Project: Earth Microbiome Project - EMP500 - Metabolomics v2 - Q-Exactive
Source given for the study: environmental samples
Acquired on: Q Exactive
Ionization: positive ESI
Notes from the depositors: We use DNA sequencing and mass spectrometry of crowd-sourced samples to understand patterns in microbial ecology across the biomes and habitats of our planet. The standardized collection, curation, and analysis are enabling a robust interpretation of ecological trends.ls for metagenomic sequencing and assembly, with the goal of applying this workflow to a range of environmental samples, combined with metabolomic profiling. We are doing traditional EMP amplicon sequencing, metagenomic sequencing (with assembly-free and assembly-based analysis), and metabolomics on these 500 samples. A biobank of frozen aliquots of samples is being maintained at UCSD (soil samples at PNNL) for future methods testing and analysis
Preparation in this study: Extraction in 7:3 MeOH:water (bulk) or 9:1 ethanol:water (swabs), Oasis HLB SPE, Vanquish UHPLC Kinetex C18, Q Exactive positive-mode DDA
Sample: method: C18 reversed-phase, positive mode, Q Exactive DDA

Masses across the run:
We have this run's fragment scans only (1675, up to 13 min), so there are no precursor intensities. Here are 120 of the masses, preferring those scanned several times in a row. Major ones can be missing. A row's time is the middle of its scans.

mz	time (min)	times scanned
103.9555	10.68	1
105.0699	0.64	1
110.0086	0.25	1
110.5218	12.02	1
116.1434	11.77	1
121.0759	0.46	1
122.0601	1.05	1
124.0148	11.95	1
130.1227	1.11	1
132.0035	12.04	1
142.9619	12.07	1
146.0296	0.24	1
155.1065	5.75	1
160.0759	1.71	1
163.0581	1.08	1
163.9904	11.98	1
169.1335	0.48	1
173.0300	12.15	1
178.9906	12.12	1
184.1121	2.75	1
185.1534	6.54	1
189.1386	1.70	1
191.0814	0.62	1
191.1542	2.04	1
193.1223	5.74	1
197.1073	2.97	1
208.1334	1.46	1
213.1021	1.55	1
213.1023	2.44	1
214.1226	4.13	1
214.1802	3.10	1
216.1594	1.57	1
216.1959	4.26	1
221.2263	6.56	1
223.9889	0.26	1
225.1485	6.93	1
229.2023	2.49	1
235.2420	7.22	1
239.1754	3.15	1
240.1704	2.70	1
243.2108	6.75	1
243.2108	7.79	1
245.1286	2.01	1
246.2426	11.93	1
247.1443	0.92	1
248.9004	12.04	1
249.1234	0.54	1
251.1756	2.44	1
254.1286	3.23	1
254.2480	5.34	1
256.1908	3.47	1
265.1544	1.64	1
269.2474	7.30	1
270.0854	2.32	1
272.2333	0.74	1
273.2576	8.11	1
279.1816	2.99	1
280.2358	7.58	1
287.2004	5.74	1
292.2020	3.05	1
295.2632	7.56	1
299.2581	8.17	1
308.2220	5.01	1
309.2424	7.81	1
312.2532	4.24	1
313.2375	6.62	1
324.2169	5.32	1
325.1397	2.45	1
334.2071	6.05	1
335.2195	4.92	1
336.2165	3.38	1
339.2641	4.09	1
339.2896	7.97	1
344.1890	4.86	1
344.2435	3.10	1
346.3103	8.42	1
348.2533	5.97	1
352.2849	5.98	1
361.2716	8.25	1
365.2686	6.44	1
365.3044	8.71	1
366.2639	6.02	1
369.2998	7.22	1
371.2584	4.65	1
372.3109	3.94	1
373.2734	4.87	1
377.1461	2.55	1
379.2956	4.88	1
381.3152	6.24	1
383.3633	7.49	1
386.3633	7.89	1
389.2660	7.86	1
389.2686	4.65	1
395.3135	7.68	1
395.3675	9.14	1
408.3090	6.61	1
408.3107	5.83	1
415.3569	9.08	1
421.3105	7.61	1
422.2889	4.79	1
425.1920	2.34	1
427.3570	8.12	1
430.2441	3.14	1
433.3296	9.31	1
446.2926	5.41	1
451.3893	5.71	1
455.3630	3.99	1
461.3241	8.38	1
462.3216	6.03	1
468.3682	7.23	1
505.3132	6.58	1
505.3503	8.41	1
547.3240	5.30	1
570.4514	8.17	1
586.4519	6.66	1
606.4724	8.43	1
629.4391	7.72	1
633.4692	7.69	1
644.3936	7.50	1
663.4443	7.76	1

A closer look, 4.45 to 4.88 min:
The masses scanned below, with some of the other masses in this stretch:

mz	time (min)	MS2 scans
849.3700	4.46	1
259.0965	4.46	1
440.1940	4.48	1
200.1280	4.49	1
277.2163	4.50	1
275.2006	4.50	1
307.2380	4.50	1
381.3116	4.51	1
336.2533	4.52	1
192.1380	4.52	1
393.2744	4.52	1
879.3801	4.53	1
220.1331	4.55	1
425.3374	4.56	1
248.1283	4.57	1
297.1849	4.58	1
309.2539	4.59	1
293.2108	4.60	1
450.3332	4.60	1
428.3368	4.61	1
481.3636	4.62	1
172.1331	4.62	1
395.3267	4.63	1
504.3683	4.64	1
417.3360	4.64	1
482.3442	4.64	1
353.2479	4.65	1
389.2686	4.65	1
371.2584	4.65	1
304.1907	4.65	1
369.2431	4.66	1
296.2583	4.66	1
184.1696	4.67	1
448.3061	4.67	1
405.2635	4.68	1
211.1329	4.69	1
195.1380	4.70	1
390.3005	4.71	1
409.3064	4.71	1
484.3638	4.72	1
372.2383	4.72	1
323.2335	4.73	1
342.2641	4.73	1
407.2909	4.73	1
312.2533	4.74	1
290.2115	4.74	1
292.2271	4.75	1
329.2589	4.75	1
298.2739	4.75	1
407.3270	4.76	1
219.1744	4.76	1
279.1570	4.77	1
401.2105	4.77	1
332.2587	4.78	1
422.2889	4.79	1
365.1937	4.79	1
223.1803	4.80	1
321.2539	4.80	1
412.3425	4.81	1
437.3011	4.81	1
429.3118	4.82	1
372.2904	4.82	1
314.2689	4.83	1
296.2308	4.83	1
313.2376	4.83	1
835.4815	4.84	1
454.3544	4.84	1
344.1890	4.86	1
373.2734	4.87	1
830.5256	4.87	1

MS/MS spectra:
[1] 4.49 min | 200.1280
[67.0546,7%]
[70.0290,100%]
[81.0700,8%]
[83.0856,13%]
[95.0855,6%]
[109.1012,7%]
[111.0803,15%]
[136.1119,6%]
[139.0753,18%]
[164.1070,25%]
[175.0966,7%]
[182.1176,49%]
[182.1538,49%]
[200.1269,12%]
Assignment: Ion formula C10H18NO3+; adduct and structure open.
Annotated peaks: 67.0546 = C5H7+; 70.0290 = C3H4NO+; 81.0700 = C6H9+; 83.0856 = C6H11+; 95.0855 = C7H11+; 109.1012 = C8H13+ (loss of C2H5NO3); 111.0803 = C7H11O+ (loss of C3H7NO2); 136.1119 = C9H14N+ (loss of CH2O2 + H2O); 139.0753 = C8H11O2+ (loss of C2H7NO); 164.1070 = C10H14NO+ (loss of 2 H2O); 182.1176 = C10H16NO2+ (loss of H2O); 200.1269 = C10H18NO3+ (precursor)

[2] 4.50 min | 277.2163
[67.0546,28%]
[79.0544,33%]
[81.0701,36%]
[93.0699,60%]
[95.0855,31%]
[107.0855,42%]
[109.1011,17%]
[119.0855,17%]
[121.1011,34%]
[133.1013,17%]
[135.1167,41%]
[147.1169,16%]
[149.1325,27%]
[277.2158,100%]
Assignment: Ion formula C18H29O2+; adduct and structure open.
Annotated peaks: 67.0546 = C5H7+; 79.0544 = C6H7+; 81.0701 = C6H9+; 93.0699 = C7H9+; 95.0855 = C7H11+; 107.0855 = C8H11+; 109.1011 = C8H13+; 119.0855 = C9H11+; 133.1013 = C10H13+; 135.1167 = C10H15+; 147.1169 = C11H15+; 149.1325 = C11H17+; 277.2158 = C18H29O2+ (precursor)

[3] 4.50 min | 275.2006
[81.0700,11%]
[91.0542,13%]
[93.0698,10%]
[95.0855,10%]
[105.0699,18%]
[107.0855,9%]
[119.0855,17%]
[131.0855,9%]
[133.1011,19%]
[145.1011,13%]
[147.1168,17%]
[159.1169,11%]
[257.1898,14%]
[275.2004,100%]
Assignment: Ion formula C18H27O2+; adduct and structure open. Class: Fatty Acyls.
Annotated peaks: 81.0700 = C6H9+; 91.0542 = C7H7+; 93.0698 = C7H9+; 95.0855 = C7H11+; 105.0699 = C8H9+; 107.0855 = C8H11+; 119.0855 = C9H11+; 131.0855 = C10H11+; 133.1011 = C10H13+; 145.1011 = C11H13+; 147.1168 = C11H15+; 159.1169 = C12H15+; 257.1898 = C18H25O+ (loss of H2O); 275.2004 = C18H27O2+ (precursor)

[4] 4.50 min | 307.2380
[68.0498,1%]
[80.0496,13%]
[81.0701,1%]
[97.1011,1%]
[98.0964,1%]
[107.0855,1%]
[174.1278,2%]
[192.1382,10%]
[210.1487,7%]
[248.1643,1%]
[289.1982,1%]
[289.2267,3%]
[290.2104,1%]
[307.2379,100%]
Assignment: Ion formula C18H31N2O2+; adduct and structure open.
Annotated peaks: 68.0498 = C4H6N+; 80.0496 = C5H6N+; 81.0701 = C6H9+; 97.1011 = C7H13+; 98.0964 = C6H12N+; 107.0855 = C8H11+; 174.1278 = C12H16N+; 192.1382 = C12H18NO+; 210.1487 = C12H20NO2+ (loss of C6H11N); 248.1643 = C15H22NO2+ (loss of C3H9N); 289.2267 = C18H29N2O+ (loss of H2O); 307.2379 = C18H31N2O2+ (precursor)

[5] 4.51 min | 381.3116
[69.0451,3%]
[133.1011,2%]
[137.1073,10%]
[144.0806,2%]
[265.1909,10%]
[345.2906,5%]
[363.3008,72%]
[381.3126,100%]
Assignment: Ion formula C22H41N2O3+; adduct and structure open.
Annotated peaks: 137.1073 = C8H13N2+; 265.1909 = C15H25N2O2+; 345.2906 = C22H37N2O+ (loss of 2 H2O); 363.3008 = C22H39N2O2+ (loss of H2O); 381.3126 = C22H41N2O3+ (precursor)

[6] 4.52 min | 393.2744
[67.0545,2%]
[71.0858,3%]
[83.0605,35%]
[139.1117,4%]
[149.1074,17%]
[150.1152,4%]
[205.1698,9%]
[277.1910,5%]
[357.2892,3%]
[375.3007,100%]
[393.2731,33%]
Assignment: Ion formula probably C22H37N2O4+. Another ion of the same compound would help confirm this.

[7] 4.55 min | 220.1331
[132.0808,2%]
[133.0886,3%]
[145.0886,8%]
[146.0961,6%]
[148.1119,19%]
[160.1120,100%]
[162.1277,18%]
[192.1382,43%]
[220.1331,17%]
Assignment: Ion formula C13H18NO2+; adduct and structure open.
Annotated peaks: 146.0961 = C10H12N+ (loss of C3H6O2); 148.1119 = C10H14N+ (loss of C3H4O2); 160.1120 = C11H14N+ (loss of C2H4O2); 162.1277 = C11H16N+ (loss of C2H2O2); 192.1382 = C12H18NO+ (loss of CO); 220.1331 = C13H18NO2+ (precursor)

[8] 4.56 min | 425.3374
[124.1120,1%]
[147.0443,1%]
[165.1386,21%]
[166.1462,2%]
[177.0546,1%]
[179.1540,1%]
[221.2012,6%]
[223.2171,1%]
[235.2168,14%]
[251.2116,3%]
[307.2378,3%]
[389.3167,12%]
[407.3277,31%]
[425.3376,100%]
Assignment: C24H45N2O4+; most likely C24H44N2O4 as [M+H]+. No structure assigned.
Annotated peaks: 165.1386 = C10H17N2+; 221.2012 = C14H25N2+; 235.2168 = C15H27N2+; 251.2116 = C15H27N2O+; 307.2378 = C18H31N2O2+; 389.3167 = C24H41N2O2+ (loss of 2 H2O); 407.3277 = C24H43N2O3+ (loss of H2O); 425.3376 = C24H45N2O4+ (precursor)

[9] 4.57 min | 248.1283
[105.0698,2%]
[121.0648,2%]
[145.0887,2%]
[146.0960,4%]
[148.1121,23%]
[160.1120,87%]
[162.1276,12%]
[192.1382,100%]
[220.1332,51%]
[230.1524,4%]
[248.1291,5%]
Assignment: Ion formula C14H18NO3+; adduct and structure open.
Annotated peaks: 146.0960 = C10H12N+; 148.1121 = C10H14N+; 160.1120 = C11H14N+ (loss of C3H4O3); 162.1276 = C11H16N+ (loss of C3H2O3); 192.1382 = C12H18NO+ (loss of C2O2); 220.1332 = C13H18NO2+ (loss of CO); 248.1291 = C14H18NO3+ (precursor)

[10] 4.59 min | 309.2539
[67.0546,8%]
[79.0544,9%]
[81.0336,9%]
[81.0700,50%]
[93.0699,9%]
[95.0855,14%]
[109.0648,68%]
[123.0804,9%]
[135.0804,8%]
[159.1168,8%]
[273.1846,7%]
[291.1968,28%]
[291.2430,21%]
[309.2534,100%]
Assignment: Ion formula probably C18H33N2O2+. Another ion of the same compound would help confirm this.
Annotated peaks: 67.0546 = C5H7+; 79.0544 = C6H7+; 81.0336 = C5H5O+; 81.0700 = C6H9+; 93.0699 = C7H9+; 95.0855 = C7H11+; 109.0648 = C7H9O+; 123.0804 = C8H11O+; 135.0804 = C9H11O+; 159.1168 = C12H15+; 291.2430 = C18H31N2O+ (loss of H2O); 309.2534 = C18H33N2O2+ (precursor)

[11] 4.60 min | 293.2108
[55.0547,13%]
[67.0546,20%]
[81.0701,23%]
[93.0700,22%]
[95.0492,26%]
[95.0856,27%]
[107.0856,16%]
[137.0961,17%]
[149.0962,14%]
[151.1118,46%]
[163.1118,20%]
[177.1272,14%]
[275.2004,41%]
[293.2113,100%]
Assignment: Ion formula C18H29O3+; adduct and structure open.
Annotated peaks: 55.0547 = C4H7+; 67.0546 = C5H7+; 81.0701 = C6H9+; 93.0700 = C7H9+; 95.0492 = C6H7O+; 95.0856 = C7H11+; 107.0856 = C8H11+; 137.0961 = C9H13O+; 149.0962 = C10H13O+; 151.1118 = C10H15O+; 163.1118 = C11H15O+; 177.1272 = C12H17O+; 275.2004 = C18H27O2+ (loss of H2O); 293.2113 = C18H29O3+ (precursor)

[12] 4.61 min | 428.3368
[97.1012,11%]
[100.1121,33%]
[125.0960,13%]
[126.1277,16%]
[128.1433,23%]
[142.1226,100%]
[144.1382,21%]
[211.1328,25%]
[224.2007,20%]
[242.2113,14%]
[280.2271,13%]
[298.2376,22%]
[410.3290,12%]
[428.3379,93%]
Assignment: Ion formula probably C24H46NO5+.
Annotated peaks: 97.1012 = C7H13+; 100.1121 = C6H14N+; 125.0960 = C8H13O+; 126.1277 = C8H16N+; 128.1433 = C8H18N+; 142.1226 = C8H16NO+; 144.1382 = C8H18NO+; 211.1328 = C12H19O3+; 224.2007 = C14H26NO+; 242.2113 = C14H28NO2+; 280.2271 = C17H30NO2+; 298.2376 = C17H32NO3+; 428.3379 = C24H46NO5+ (precursor)

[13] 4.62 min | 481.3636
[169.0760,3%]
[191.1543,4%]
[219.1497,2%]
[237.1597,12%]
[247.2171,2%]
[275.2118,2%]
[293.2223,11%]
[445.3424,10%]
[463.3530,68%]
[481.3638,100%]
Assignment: Ion formula C27H49N2O5+; adduct and structure open.
Annotated peaks: 191.1543 = C12H19N2+; 237.1597 = C13H21N2O2+; 293.2223 = C17H29N2O2+; 445.3424 = C27H45N2O3+ (loss of 2 H2O); 463.3530 = C27H47N2O4+ (loss of H2O); 481.3638 = C27H49N2O5+ (precursor)

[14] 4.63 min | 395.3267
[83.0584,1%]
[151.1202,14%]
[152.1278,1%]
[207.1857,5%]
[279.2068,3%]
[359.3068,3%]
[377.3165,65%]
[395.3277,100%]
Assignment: Ion formula C23H43N2O3+; adduct and structure open.
Annotated peaks: 207.1857 = C13H23N2+; 279.2068 = C16H27N2O2+; 359.3068 = C23H39N2O+ (loss of 2 H2O); 377.3165 = C23H41N2O2+ (loss of H2O); 395.3277 = C23H43N2O3+ (precursor)

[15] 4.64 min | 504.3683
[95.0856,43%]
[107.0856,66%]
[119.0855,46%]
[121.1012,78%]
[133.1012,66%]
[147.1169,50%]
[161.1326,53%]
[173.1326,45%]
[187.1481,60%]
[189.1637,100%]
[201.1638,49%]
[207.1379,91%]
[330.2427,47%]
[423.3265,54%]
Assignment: C30H50NO5+; most likely C30H49NO5 as [M+H]+. No structure assigned.
Annotated peaks: 95.0856 = C7H11+; 107.0856 = C8H11+; 119.0855 = C9H11+; 133.1012 = C10H13+; 147.1169 = C11H15+; 161.1326 = C12H17+; 173.1326 = C13H17+; 187.1481 = C14H19+; 189.1637 = C14H21+; 201.1638 = C15H21+; 207.1379 = C13H19O2+; 330.2427 = C21H32NO2+; 423.3265 = C29H43O2+

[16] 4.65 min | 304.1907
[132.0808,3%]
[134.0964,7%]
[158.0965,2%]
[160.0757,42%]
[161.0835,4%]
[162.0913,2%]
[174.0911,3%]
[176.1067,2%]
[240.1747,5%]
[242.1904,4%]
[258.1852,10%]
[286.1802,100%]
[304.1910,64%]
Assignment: Ion formula C18H26NO3+; adduct and structure open.
Annotated peaks: 134.0964 = C9H12N+; 160.0757 = C10H10NO+; 240.1747 = C17H22N+ (loss of CH2O2 + H2O); 258.1852 = C17H24NO+ (loss of CH2O2); 286.1802 = C18H24NO2+ (loss of H2O); 304.1910 = C18H26NO3+ (precursor)

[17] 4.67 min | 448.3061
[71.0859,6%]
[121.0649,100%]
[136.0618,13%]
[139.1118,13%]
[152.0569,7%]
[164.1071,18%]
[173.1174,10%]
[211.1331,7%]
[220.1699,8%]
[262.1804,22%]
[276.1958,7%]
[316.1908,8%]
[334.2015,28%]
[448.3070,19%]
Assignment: Ion formula C26H42NO5+; adduct and structure open.
Annotated peaks: 71.0859 = C5H11+; 121.0649 = C8H9O+; 139.1118 = C9H15O+; 164.1071 = C10H14NO+; 173.1174 = C9H17O3+; 211.1331 = C12H19O3+; 220.1699 = C14H22NO+; 262.1804 = C16H24NO2+; 276.1958 = C17H26NO2+; 316.1908 = C19H26NO3+; 334.2015 = C19H28NO4+; 448.3070 = C26H42NO5+ (precursor)

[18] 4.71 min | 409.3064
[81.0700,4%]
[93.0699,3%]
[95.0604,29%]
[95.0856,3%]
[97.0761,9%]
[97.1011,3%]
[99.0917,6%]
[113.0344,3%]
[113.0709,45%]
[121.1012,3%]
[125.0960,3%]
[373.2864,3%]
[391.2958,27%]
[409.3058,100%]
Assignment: C23H41N2O4+; most likely C23H40N2O4 as [M+H]+. No structure assigned.
Annotated peaks: 81.0700 = C6H9+; 93.0699 = C7H9+; 95.0604 = C5H7N2+; 95.0856 = C7H11+; 97.0761 = C5H9N2+; 97.1011 = C7H13+; 99.0917 = C5H11N2+; 113.0344 = C4H5N2O2+; 113.0709 = C5H9N2O+; 125.0960 = C8H13O+; 391.2958 = C23H39N2O3+ (loss of H2O); 409.3058 = C23H41N2O4+ (precursor)

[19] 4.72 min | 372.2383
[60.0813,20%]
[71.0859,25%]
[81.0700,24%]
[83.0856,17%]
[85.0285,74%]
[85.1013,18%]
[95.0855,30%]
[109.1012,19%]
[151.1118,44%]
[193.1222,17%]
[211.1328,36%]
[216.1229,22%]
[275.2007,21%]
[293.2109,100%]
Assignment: Lipid: CAR 12:2;O2 (C19H33NO6, [M+H]+).
Annotated peaks: 60.0813 = C3H10N+; 71.0859 = C5H11+; 81.0700 = C6H9+; 83.0856 = C6H11+; 85.0285 = C4H5O2+; 85.1013 = C6H13+; 95.0855 = C7H11+; 109.1012 = C8H13+; 151.1118 = C10H15O+; 193.1222 = C12H17O2+; 211.1328 = C12H19O3+; 216.1229 = C10H18NO4+; 275.2007 = C18H27O2+; 293.2109 = C18H29O3+ (loss of CH5NO3)

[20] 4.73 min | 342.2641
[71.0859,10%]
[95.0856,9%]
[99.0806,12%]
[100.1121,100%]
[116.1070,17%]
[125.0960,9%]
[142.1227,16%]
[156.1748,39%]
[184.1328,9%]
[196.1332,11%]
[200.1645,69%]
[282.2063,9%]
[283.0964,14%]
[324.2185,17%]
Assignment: Ion formula C19H36NO4+; adduct and structure open.
Annotated peaks: 71.0859 = C5H11+; 95.0856 = C7H11+; 99.0806 = C6H11O+; 100.1121 = C6H14N+; 116.1070 = C6H14NO+; 125.0960 = C8H13O+; 142.1227 = C8H16NO+; 156.1748 = C10H22N+; 184.1328 = C10H18NO2+; 196.1332 = C11H18NO2+; 200.1645 = C11H22NO2+; 282.2063 = C16H28NO3+ (loss of C3H8O)

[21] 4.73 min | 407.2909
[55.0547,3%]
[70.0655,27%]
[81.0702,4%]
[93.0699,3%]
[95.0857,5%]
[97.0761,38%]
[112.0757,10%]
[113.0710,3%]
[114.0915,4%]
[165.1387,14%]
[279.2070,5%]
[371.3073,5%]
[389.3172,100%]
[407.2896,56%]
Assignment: Small ions: 165.1387 C10H17N2+, 112.0757 C6H10NO+, 97.0761 C5H9N2+, 70.0655 C4H8N+. Often a marker: 70.0655 (proline immonium); isomers are possible.

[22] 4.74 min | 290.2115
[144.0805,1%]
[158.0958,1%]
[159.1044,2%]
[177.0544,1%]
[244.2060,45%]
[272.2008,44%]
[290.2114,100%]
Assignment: C18H28NO2+; most likely C18H27NO2 as [M+H]+. No structure assigned.
Annotated peaks: 244.2060 = C17H26N+ (loss of CH2O2); 272.2008 = C18H26NO+ (loss of H2O); 290.2114 = C18H28NO2+ (precursor)

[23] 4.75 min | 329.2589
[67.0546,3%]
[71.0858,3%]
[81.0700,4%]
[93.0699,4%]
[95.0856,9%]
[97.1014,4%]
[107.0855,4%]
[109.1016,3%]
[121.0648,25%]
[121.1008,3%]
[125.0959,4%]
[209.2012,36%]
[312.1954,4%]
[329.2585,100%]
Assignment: Ion formula probably C21H33N2O+.
Annotated peaks: 67.0546 = C5H7+; 71.0858 = C5H11+; 81.0700 = C6H9+; 93.0699 = C7H9+; 95.0856 = C7H11+; 97.1014 = C7H13+; 107.0855 = C8H11+; 109.1016 = C8H13+; 121.0648 = C8H9O+; 125.0959 = C8H13O+; 209.2012 = C13H25N2+; 329.2585 = C21H33N2O+ (precursor)

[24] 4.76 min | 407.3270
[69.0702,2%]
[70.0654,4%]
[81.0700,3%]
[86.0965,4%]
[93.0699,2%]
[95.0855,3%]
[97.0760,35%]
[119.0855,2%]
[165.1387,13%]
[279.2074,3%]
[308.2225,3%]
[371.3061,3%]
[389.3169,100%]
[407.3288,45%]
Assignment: C24H43N2O3+; most likely C24H42N2O3 as [M+H]+. No structure assigned.
Annotated peaks: 70.0654 = C4H8N+; 97.0760 = C5H9N2+; 165.1387 = C10H17N2+; 389.3169 = C24H41N2O2+ (loss of H2O); 407.3288 = C24H43N2O3+ (precursor)
Candidates for C24H42N2O3 [M+H]+, with the chance of each: CC(CCC(=O)O)C1CCC2C3C(O)CC4CC(NN)CCC4(C)C3CCC12C 0.09; CCCCCC(O)C=CC1CCC(=O)C1CCCCCCC(=O)N1CCNCC1 (in silico) 0.06; not listed 0.85

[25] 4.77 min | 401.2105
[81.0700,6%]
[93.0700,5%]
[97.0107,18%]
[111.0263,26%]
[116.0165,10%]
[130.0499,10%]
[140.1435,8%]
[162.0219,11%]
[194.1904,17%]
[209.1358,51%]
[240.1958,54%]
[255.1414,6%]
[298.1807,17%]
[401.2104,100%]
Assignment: Ranked ion formulas (unconfirmed): C19H33N2O5S+, score 0.88. If right, neutral C19H32N2O5S, [M+H]+. Under C19H33N2O5S+: fragment formulas: 298.1807 C19H24NO2+, 255.1414 C14H23O2S+, 240.1958 C14H26NO2+, 209.1358 C13H21S+, 194.1904 C13H24N+, 162.0219 C5H8NO3S+, 140.1435 C9H18N+, 130.0499 C5H8NO3+, 116.0165 C4H6NOS+, 111.0263 C6H7S+, 97.0107 C5H5S+, 93.0700 C7H9+, 81.0700 C6H9+.

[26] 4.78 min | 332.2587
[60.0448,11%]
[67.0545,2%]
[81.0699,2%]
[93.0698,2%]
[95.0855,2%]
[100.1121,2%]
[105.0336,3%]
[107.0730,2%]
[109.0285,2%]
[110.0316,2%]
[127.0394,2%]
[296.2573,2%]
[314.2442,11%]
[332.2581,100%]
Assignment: Ion formula probably C21H34NO2+.
Annotated peaks: 60.0448 = C2H6NO+; 67.0545 = C5H7+; 81.0699 = C6H9+; 93.0698 = C7H9+; 95.0855 = C7H11+; 100.1121 = C6H14N+; 105.0336 = C7H5O+; 107.0730 = C7H9N+•; 109.0285 = C6H5O2+; 332.2581 = C21H34NO2+ (precursor)

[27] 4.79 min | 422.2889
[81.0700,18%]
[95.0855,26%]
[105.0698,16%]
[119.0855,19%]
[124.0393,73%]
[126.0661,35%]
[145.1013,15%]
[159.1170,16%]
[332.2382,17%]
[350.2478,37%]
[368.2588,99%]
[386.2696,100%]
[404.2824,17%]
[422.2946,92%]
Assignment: Small ions: 159.1170 C12H15+, 145.1013 C11H13+, 126.0661 C5H8N3O+, 124.0393 C6H6NO2+, 119.0855 C9H11+, 105.0698 C8H9+, 95.0855 C7H11+, 81.0700 C6H9+. Ranked ion formulas (unconfirmed): C24H40NO5+, score 0.37. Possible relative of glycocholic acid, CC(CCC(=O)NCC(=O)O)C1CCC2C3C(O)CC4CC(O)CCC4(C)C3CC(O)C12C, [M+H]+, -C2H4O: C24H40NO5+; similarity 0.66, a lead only.

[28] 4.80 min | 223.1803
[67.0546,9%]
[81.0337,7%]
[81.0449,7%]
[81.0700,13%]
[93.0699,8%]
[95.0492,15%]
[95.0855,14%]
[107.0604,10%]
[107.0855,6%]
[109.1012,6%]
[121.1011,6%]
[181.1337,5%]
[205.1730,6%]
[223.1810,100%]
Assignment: Ion formula probably C13H23N2O+. This spectrum alone may not be enough to confirm it.
Annotated peaks: 67.0546 = C5H7+; 81.0337 = C5H5O+; 81.0449 = C4H5N2+; 81.0700 = C6H9+; 93.0699 = C7H9+; 95.0492 = C6H7O+; 95.0855 = C7H11+; 107.0604 = C6H7N2+; 107.0855 = C8H11+; 109.1012 = C8H13+; 181.1337 = C10H17N2O+ (loss of C3H6); 223.1810 = C13H23N2O+ (precursor)

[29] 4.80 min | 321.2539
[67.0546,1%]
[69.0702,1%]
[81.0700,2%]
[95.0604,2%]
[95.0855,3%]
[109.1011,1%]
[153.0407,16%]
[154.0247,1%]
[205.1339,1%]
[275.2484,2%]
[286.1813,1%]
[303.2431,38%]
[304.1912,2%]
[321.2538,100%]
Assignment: Ion formula C19H33N2O2+; adduct and structure open.
Annotated peaks: 81.0700 = C6H9+; 95.0604 = C5H7N2+; 95.0855 = C7H11+; 275.2484 = C18H31N2+ (loss of CH2O2); 303.2431 = C19H31N2O+ (loss of H2O); 321.2538 = C19H33N2O2+ (precursor)

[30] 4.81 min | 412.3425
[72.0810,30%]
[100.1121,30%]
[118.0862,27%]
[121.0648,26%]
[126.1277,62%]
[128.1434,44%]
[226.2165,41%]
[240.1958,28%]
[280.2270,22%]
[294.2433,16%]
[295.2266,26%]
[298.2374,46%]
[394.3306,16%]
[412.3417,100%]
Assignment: Ion formula probably C24H46NO4+.
Annotated peaks: 72.0810 = C4H10N+; 100.1121 = C6H14N+; 118.0862 = C5H12NO2+; 121.0648 = C8H9O+; 126.1277 = C8H16N+; 128.1434 = C8H18N+; 226.2165 = C14H28NO+; 240.1958 = C14H26NO2+; 280.2270 = C17H30NO2+; 294.2433 = C18H32NO2+; 295.2266 = C18H31O3+; 298.2374 = C17H32NO3+; 394.3306 = C24H44NO3+ (loss of H2O); 412.3417 = C24H46NO4+ (precursor)

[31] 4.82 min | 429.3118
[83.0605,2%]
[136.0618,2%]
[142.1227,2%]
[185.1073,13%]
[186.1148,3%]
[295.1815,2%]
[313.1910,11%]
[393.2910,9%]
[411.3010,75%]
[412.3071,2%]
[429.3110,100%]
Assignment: Ion formula probably C26H41N2O3+.
Annotated peaks: 185.1073 = C12H13N2+; 313.1910 = C19H25N2O2+; 393.2910 = C26H37N2O+ (loss of 2 H2O); 411.3010 = C26H39N2O2+ (loss of H2O); 429.3110 = C26H41N2O3+ (precursor)

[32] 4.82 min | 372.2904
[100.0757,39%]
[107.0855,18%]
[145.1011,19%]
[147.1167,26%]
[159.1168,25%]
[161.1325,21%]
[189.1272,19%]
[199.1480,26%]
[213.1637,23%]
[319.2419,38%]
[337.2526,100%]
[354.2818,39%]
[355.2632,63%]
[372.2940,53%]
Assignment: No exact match. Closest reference: glycohyocholic acid, CC(CCC(=O)NCC(=O)O)C1CCC2C3C(O)C(O)C4CC(O)CCC4(C)C3CCC12C ([M+H-2H2O]+ 430.2952), shifted by -58.0055 (-C2H2O2). Ion formula C24H38NO2+. Treat the relationship as a lead only.
Annotated peaks: 100.0757 = C5H10NO+; 145.1011 = C11H13+; 147.1167 = C11H15+; 159.1168 = C12H15+; 161.1325 = C12H17+; 189.1272 = C13H17O+; 199.1480 = C15H19+; 213.1637 = C16H21+; 319.2419 = C24H31+ (loss of 2 H2O + NH3); 337.2526 = C24H33O+ (loss of H2O + NH3); 355.2632 = C24H35O2+ (loss of NH3); 372.2940 = C24H38NO2+ (precursor)

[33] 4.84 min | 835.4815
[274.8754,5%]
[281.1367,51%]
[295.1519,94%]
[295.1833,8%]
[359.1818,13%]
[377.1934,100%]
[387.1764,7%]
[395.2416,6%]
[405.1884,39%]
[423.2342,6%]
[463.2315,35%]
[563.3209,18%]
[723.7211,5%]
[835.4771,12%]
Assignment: C43H72NaO14+; most likely C43H72O14 as [M+Na]+. No structure assigned. Another ion of the same compound would help confirm this.
Annotated peaks: 281.1367 = C13H22NaO5+; 295.1519 = C14H24NaO5+; 359.1818 = C19H28NaO5+; 377.1934 = C19H30NaO6+; 405.1884 = C20H30NaO7+; 423.2342 = C21H36NaO7+; 563.3209 = C31H47O9+; 835.4771 = C43H72NaO14+ (precursor)

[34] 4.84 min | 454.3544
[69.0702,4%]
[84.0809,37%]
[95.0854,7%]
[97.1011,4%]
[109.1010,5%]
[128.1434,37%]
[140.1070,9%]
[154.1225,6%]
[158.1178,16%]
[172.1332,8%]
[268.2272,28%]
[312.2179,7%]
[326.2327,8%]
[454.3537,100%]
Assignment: Small ions: 172.1332 C9H18NO2+, 158.1178 C8H16NO2+, 154.1225 C9H16NO+, 140.1070 C8H14NO+, 128.1434 C8H18N+, 109.1010 C8H13+, 97.1011 C7H13+, 95.0854 C7H11+, 84.0809 C5H10N+, 69.0702 C5H9+. Often a marker: 84.0809 (lysine or pipecolate immonium); isomers are possible.

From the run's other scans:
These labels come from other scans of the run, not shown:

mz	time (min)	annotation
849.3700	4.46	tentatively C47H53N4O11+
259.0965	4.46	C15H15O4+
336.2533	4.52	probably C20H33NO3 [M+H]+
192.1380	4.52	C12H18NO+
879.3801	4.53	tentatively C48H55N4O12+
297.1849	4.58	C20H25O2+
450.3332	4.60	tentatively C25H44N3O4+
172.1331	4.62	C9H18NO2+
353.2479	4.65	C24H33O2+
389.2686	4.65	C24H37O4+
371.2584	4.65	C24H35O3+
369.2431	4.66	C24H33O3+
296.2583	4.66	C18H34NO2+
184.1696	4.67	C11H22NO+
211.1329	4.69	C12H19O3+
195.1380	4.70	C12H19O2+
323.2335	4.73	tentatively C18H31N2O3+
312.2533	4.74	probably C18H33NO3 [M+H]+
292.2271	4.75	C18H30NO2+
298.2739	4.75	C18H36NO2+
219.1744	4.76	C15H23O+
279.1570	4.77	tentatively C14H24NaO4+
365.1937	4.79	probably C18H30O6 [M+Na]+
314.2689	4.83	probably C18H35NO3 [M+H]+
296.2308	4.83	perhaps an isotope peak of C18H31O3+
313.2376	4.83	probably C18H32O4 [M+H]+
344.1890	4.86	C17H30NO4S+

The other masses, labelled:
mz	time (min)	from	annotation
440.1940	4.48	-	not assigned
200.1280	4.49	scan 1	C10H18NO3+
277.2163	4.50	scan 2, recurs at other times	C18H29O2+ (perhaps background, or a peak's tail)
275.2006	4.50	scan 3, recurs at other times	C18H27O2+ (perhaps background, or a peak's tail)
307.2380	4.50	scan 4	C18H31N2O2+
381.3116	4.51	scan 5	C22H41N2O3+
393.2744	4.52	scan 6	tentatively C22H37N2O4+
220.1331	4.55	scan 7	C13H18NO2+
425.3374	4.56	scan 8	probably C24H44N2O4 [M+H]+
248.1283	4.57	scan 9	C14H18NO3+
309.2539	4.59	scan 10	tentatively C18H33N2O2+
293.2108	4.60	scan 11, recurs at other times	C18H29O3+ (perhaps background, or a peak's tail)
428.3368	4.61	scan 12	tentatively C24H46NO5+
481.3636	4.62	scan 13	C27H49N2O5+
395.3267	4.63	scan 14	C23H43N2O3+
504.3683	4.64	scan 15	probably C30H49NO5 [M+H]+
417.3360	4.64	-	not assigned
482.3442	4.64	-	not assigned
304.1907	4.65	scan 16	C18H26NO3+
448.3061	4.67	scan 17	C26H42NO5+
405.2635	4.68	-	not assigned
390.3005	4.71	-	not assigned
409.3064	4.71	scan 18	probably C23H40N2O4 [M+H]+
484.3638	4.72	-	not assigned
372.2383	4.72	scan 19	CAR 12:2;O2, C19H33NO6 [M+H]+
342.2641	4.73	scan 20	C19H36NO4+
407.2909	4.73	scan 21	not assigned
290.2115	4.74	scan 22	probably C18H27NO2 [M+H]+
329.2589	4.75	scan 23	tentatively C21H33N2O+
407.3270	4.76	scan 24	probably C24H42N2O3 [M+H]+
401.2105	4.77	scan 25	not assigned
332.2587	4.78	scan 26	tentatively C21H34NO2+
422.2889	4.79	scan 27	not assigned
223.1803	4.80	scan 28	tentatively C13H23N2O+
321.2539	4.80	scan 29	C19H33N2O2+
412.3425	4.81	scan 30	tentatively C24H46NO4+
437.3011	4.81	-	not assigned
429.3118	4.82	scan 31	tentatively C26H41N2O3+
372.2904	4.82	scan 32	C24H38NO2+
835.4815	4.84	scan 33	probably C43H72O14 [M+Na]+
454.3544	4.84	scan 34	not assigned
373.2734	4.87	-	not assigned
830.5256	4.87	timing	probably [M+NH4]+ of the molecule that gives 835.4815 (C43H72O14)

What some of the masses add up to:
- At 4.84 min, 2 masses probably come from one molecule, C43H72O14: 835.4815 [M+Na]+ and 830.5256 [M+NH4]+.